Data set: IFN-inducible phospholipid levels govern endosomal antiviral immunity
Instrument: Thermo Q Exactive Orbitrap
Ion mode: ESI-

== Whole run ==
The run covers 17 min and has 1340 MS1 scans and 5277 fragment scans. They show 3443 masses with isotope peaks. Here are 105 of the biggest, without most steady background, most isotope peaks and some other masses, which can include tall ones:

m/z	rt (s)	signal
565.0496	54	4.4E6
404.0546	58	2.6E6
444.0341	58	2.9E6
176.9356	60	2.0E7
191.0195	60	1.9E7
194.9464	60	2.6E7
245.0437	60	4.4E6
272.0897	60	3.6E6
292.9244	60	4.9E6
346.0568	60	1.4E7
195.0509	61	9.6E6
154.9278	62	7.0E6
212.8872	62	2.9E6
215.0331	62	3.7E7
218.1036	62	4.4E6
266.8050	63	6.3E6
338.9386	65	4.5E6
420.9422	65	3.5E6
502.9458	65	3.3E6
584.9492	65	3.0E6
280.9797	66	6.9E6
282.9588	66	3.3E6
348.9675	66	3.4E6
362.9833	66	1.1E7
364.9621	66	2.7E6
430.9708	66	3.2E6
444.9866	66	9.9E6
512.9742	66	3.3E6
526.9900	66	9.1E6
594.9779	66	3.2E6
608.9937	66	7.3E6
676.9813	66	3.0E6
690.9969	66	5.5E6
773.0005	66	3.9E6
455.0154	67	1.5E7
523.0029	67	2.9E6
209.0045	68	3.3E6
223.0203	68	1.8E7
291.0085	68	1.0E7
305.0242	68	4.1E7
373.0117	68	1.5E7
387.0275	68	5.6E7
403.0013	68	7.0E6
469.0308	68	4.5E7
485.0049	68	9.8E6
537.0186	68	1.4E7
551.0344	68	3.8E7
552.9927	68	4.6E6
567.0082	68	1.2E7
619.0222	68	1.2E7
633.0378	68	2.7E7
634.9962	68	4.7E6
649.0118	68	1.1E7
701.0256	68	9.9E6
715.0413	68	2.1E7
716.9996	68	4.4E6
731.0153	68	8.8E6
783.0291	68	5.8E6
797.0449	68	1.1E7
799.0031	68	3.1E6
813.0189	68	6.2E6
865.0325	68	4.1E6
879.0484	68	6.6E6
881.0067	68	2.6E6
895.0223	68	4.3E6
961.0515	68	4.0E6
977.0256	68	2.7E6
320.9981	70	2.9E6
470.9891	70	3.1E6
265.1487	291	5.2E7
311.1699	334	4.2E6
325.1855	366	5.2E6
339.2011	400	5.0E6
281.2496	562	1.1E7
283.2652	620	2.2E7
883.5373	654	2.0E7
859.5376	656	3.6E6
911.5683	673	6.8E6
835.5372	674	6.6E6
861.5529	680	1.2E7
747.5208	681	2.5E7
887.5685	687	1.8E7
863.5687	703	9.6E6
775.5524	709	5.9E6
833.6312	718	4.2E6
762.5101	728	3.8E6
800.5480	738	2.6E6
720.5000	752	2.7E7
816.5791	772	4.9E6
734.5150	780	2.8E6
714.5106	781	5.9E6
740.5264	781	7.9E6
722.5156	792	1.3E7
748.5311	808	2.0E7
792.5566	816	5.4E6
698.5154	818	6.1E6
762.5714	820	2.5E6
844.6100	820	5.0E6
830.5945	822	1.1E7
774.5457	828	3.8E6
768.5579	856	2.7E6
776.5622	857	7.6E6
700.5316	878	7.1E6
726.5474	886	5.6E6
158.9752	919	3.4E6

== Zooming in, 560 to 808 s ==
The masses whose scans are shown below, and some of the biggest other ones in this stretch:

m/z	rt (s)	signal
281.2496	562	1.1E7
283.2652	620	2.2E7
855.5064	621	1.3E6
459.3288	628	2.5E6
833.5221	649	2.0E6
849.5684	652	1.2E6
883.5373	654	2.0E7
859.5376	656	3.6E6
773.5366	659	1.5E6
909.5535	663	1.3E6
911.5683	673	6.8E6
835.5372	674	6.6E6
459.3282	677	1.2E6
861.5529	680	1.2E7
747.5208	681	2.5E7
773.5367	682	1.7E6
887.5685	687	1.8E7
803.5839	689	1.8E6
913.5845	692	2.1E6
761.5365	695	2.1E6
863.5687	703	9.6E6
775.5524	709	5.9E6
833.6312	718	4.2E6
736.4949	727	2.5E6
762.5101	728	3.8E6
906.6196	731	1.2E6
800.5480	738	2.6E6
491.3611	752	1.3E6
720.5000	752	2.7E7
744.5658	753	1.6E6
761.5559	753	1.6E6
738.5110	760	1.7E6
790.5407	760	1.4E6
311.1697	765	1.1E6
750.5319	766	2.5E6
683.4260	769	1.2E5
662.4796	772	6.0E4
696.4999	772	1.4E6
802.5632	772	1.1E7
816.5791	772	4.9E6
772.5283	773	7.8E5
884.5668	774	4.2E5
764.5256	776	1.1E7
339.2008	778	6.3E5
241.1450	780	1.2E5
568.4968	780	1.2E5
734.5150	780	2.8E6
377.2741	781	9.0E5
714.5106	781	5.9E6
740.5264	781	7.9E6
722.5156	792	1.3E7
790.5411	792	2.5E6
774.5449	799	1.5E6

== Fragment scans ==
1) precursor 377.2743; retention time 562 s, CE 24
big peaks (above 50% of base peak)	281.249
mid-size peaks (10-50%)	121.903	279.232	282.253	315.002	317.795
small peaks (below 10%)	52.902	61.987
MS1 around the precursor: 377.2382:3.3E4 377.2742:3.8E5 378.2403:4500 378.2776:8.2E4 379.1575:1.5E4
Tentative formulas, best first: C20H41O4S- 0.24.

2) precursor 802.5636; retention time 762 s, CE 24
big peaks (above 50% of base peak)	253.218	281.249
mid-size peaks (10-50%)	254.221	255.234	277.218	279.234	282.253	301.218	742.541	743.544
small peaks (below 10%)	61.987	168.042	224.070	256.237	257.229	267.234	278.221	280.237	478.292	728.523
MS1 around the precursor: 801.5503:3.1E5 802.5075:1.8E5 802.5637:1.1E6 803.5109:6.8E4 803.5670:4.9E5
[M+HCOO]- of C42H80NO8P. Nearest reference: PC 34:2; the fit is partial. Sum composition; the individual chains are not resolved.
Peak formulas, by exact mass:
  224.070 C7H15NO5P-
  253.218 C16H29O2-
  281.249 C18H33O2-

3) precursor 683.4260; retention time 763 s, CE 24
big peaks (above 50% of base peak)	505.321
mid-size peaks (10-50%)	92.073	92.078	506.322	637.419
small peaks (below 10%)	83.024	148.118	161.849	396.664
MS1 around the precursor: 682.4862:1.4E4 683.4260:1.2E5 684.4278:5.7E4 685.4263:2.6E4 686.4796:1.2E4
Neutral losses: CH2O2 to 637.419. Tentative formulas, best first: C34H59N4O10- 0.13.

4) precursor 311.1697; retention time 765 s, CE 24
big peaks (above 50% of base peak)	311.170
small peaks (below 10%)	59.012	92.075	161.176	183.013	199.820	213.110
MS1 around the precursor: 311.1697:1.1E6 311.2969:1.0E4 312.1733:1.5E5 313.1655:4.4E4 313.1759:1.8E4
The ion is C17H27O3S-. This scan alone may not settle the call.

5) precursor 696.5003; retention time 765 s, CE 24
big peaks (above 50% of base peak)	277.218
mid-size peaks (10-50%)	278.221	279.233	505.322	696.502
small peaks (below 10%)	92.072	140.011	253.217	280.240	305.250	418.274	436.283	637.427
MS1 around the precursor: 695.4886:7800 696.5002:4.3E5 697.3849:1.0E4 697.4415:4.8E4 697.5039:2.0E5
Ion C39H71NO7P-, likely [M-H]- of C39H72NO7P; structure open. Likely class: Glycerophospholipids.
Peak formulas, by exact mass:
  277.218 C18H29O2-
  279.233 C18H31O2-
  305.250 C20H33O2-
  436.283 C21H43NO6P-
  696.502 C39H71NO7P- (precursor)

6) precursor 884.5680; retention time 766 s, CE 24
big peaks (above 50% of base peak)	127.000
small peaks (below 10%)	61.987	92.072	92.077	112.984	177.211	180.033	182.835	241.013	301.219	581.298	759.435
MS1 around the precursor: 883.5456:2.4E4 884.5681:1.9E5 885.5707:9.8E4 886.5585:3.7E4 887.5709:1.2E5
Ion formula probably C45H84NNaO12P-. Another ion of the same compound would help confirm this.

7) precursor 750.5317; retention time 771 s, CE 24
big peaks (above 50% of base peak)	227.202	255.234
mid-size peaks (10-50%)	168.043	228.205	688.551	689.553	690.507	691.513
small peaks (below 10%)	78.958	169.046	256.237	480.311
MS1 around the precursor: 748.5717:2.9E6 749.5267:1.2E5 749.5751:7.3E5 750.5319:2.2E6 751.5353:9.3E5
[M+HCOO]- of PC 14:0_16:0, C38H76NO8P (rule-based lipid annotation).
Peak formulas, by exact mass:
  168.043 C4H11NO4P-
  227.202 C14H27O2-
  255.234 C16H31O2-

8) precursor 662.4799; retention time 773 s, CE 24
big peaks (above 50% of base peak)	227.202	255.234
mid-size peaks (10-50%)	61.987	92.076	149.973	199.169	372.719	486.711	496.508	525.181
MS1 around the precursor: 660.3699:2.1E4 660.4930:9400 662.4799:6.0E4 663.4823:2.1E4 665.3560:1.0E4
The ion is C35H69NO8P-. Likely class: Glycerophospholipids.
Peak formulas, by exact mass:
  227.202 C14H27O2-
  255.234 C16H31O2-

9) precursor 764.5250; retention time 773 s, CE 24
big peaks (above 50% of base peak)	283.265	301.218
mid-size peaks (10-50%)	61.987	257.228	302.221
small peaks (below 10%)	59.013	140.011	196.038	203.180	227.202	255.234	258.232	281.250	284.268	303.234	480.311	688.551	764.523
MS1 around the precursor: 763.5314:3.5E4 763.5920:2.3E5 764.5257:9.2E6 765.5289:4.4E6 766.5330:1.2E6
Lipid: PE 18:0_20:5 (C43H76NO8P, [M-H]-). Chain lengths come from the fragments; sn-positions and double-bond positions are open.
Peak formulas, by exact mass:
  196.038 C5H11NO5P-
  227.202 C14H27O2-
  255.234 C16H31O2-
  257.228 C19H29-
  283.265 C18H35O2-
  301.218 C20H29O2-
  303.234 C20H31O2-
  480.311 C23H47NO7P-
  764.523 C43H75NO8P- (precursor)

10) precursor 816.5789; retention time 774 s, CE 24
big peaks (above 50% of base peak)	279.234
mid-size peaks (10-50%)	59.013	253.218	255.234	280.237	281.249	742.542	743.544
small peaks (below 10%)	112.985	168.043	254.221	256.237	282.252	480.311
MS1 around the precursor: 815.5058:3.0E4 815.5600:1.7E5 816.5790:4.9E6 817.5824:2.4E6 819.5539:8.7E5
[M+CH3COO]- of PC 34:2, C42H80NO8P (rule-based lipid annotation). Sum composition; the individual chains are not resolved.
Peak formulas, by exact mass:
  253.218 C16H29O2-
  255.234 C16H31O2-
  279.234 C18H31O2-
  281.249 C18H33O2-
  480.311 C23H47NO7P-
  742.542 C41H77NO8P- loss of C3H6O2

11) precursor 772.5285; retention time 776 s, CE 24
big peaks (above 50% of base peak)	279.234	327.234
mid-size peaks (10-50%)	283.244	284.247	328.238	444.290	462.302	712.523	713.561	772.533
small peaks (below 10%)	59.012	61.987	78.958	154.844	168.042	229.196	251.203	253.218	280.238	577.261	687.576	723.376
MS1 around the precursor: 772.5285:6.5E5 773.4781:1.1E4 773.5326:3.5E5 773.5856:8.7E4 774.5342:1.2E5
Level 3: C45H76NO7P | [M-H]- | PE O-40:8 or isomer.
Peak formulas, by exact mass:
  229.196 C17H25-
  253.218 C16H29O2-
  283.244 C21H31-
  327.234 C22H31O2-
  444.290 C23H43NO5P-
  462.302 C30H40NO3-
  772.533 C45H75NO7P- (precursor)

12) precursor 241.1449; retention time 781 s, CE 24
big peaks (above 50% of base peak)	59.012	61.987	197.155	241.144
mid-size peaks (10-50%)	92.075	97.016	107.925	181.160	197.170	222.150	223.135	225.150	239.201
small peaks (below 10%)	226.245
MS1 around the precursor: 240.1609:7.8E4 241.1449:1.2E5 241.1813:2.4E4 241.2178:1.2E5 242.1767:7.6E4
Neutral losses: CO2 to 197.155. The spectrum may be mixed.

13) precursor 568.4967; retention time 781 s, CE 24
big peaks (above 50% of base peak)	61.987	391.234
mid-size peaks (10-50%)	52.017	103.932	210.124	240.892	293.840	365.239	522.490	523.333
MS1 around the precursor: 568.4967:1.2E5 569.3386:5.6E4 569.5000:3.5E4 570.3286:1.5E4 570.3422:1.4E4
Ion formula probably C34H66NO5-. Some main peaks are unassigned, so the spectrum may be mixed.

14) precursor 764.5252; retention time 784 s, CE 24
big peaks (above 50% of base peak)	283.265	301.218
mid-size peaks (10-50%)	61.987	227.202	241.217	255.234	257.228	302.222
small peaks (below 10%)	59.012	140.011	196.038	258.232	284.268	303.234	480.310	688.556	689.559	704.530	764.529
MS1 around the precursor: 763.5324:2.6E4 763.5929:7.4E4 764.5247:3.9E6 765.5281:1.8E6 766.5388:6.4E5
PE 18:0_20:5, C43H76NO8P, [M-H]-; phosphatidylethanolamine by its class-specific fragments.
Peak formulas, by exact mass:
  196.038 C5H11NO5P-
  227.202 C14H27O2-
  241.217 C15H29O2-
  255.234 C16H31O2-
  257.228 C19H29-
  283.265 C18H35O2-
  301.218 C20H29O2-
  303.234 C20H31O2-
  480.310 C23H47NO7P-
  764.529 C43H75NO8P- (precursor)

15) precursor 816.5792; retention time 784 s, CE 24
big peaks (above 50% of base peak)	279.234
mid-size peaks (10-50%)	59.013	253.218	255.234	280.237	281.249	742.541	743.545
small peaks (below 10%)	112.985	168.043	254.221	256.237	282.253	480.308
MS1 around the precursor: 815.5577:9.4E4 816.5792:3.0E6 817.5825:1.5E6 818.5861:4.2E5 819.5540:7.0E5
PC 34:2, C42H80NO8P, [M+CH3COO]-; phosphatidylcholine by its class-specific fragments.
Peak formulas, by exact mass:
  168.043 C4H11NO4P-
  253.218 C16H29O2-
  255.234 C16H31O2-
  279.234 C18H31O2-
  281.249 C18H33O2-
  742.541 C41H77NO8P- loss of C3H6O2

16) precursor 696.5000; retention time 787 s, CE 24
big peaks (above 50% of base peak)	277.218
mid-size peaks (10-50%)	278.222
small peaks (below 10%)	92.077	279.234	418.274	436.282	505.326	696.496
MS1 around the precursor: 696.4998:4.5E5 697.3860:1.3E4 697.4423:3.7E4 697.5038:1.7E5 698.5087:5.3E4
Ion C39H71NO7P-, likely [M-H]- of C39H72NO7P; structure open.
Peak formulas, by exact mass:
  277.218 C18H29O2-
  696.496 C39H71NO7P- (precursor)

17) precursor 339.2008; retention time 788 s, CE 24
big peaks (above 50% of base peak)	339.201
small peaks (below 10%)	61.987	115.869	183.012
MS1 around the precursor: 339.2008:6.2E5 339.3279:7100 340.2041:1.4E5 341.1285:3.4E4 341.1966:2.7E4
Ion formula probably C19H31O3S-. This scan alone may not settle the call.

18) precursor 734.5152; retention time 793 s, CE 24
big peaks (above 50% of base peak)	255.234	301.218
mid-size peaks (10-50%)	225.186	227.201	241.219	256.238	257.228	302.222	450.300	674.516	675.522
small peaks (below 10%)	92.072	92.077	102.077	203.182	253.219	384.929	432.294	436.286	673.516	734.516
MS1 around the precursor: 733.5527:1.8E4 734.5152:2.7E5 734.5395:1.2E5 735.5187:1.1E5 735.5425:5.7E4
Ion formula probably C42H73NO7P-.
Peak formulas, by exact mass:
  92.072 C3H10NO2-
  225.186 C14H25O2-
  227.201 C14H27O2-
  241.219 C15H29O2-
  253.219 C16H29O2-
  255.234 C16H31O2-
  257.228 C19H29-
  301.218 C20H29O2-
  450.300 C22H45NO6P-
  734.516 C42H73NO7P- (precursor)

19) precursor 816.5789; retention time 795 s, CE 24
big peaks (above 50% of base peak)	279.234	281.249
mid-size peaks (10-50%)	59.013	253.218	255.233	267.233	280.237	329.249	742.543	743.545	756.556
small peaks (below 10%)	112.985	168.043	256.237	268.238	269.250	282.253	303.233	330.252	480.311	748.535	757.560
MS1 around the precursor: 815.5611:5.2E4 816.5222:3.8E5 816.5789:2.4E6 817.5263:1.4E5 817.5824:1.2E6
Ion C44H83NO10P-, likely [M+CH3COO]- of C42H80NO8P; structure open. Likely class: Glycerophospholipids.
Peak formulas, by exact mass:
  168.043 C4H11NO4P-
  253.218 C16H29O2-
  255.233 C16H31O2-
  267.233 C17H31O2-
  269.250 C17H33O2-
  279.234 C18H31O2-
  281.249 C18H33O2-
  303.233 C20H31O2-
  329.249 C22H33O2-
  742.543 C41H77NO8P- loss of C3H6O2
  756.556 C42H79NO8P- loss of C2H4O2

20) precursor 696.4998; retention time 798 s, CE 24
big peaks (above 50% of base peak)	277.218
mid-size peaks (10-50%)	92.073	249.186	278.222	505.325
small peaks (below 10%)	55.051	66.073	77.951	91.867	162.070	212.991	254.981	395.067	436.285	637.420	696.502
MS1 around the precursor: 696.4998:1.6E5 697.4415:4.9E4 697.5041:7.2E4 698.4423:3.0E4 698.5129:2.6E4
Ion C39H71NO7P-, likely [M-H]- of C39H72NO7P; structure open.
Peak formulas, by exact mass:
  249.186 C16H25O2-
  277.218 C18H29O2-
  436.285 C21H43NO6P-
  696.502 C39H71NO7P- (precursor)

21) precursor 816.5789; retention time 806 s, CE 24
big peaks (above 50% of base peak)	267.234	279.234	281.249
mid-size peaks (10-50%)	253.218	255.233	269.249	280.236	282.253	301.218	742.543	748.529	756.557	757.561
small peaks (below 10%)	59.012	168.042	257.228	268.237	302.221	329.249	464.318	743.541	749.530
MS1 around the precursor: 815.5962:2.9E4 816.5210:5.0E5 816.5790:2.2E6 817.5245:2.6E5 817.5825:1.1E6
Ion formula probably C44H83NO10P-.
Peak formulas, by exact mass:
  253.218 C16H29O2-
  255.233 C16H31O2-
  257.228 C19H29-
  267.234 C17H31O2-
  269.249 C17H33O2-
  279.234 C18H31O2-
  281.249 C18H33O2-
  301.218 C20H29O2-
  329.249 C22H33O2-
  748.529 C43H75NO7P-
  756.557 C42H79NO8P- loss of C2H4O2

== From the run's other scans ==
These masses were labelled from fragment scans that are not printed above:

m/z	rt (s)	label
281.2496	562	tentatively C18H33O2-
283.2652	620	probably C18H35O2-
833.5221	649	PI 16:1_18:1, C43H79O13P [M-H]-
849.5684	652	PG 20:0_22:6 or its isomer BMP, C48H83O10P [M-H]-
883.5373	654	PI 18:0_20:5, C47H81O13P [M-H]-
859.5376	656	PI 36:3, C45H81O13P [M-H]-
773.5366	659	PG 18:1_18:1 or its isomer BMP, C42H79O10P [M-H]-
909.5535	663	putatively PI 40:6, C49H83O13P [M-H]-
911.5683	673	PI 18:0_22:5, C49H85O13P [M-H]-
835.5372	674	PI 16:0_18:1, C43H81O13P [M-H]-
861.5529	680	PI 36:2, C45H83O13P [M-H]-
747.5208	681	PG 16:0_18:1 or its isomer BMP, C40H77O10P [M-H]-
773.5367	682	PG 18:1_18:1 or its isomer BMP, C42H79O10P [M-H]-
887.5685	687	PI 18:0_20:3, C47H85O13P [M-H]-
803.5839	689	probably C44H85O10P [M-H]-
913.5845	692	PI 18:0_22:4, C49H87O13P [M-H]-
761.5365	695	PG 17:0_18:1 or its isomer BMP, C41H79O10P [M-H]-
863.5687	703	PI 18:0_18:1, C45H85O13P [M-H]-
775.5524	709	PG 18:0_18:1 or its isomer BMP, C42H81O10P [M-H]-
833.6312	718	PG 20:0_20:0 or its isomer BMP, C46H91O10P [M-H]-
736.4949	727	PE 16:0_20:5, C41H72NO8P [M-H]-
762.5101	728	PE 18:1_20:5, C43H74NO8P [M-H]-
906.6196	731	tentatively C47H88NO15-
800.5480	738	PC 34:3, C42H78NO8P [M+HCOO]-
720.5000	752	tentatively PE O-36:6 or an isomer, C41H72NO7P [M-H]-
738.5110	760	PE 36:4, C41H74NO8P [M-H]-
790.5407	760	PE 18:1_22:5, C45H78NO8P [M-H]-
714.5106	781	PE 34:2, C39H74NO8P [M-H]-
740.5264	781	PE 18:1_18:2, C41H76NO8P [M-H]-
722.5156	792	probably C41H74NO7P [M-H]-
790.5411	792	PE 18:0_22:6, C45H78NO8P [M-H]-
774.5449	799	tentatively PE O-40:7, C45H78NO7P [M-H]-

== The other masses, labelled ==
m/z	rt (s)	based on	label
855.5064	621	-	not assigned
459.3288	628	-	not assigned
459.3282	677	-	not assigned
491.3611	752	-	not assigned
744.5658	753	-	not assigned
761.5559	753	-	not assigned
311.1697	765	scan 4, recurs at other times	probably C17H27O3S- (perhaps background, or a peak's tail)
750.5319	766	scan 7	PC 14:0_16:0, C38H76NO8P [M+HCOO]-
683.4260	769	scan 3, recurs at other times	not assigned (perhaps background, or a peak's tail)
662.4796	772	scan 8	C35H69NO8P-
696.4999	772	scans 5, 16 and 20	probably C39H72NO7P [M-H]-
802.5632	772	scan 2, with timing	probably [M+HCOO]- of the molecule that gives 816.5791 (PC 34:2)
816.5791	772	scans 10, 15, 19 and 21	PC 34:2, C42H80NO8P [M+CH3COO]-
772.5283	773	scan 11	tentatively PE O-40:8 or an isomer, C45H76NO7P [M-H]-
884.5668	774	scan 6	tentatively C45H84NNaO12P-
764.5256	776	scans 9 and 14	PE 18:0_20:5, C43H76NO8P [M-H]-
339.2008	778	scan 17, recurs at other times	tentatively C19H31O3S- (perhaps background, or a peak's tail)
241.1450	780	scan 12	not assigned
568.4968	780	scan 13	tentatively C34H66NO5- (the spectrum may be mixed)
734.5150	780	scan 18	tentatively C42H73NO7P-
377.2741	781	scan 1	not assigned

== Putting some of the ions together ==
- At 772 s, 2 masses probably come from one molecule, PC 34:2 (C42H80NO8P): 816.5791 [M+CH3COO]- and 802.5632 [M+HCOO]-.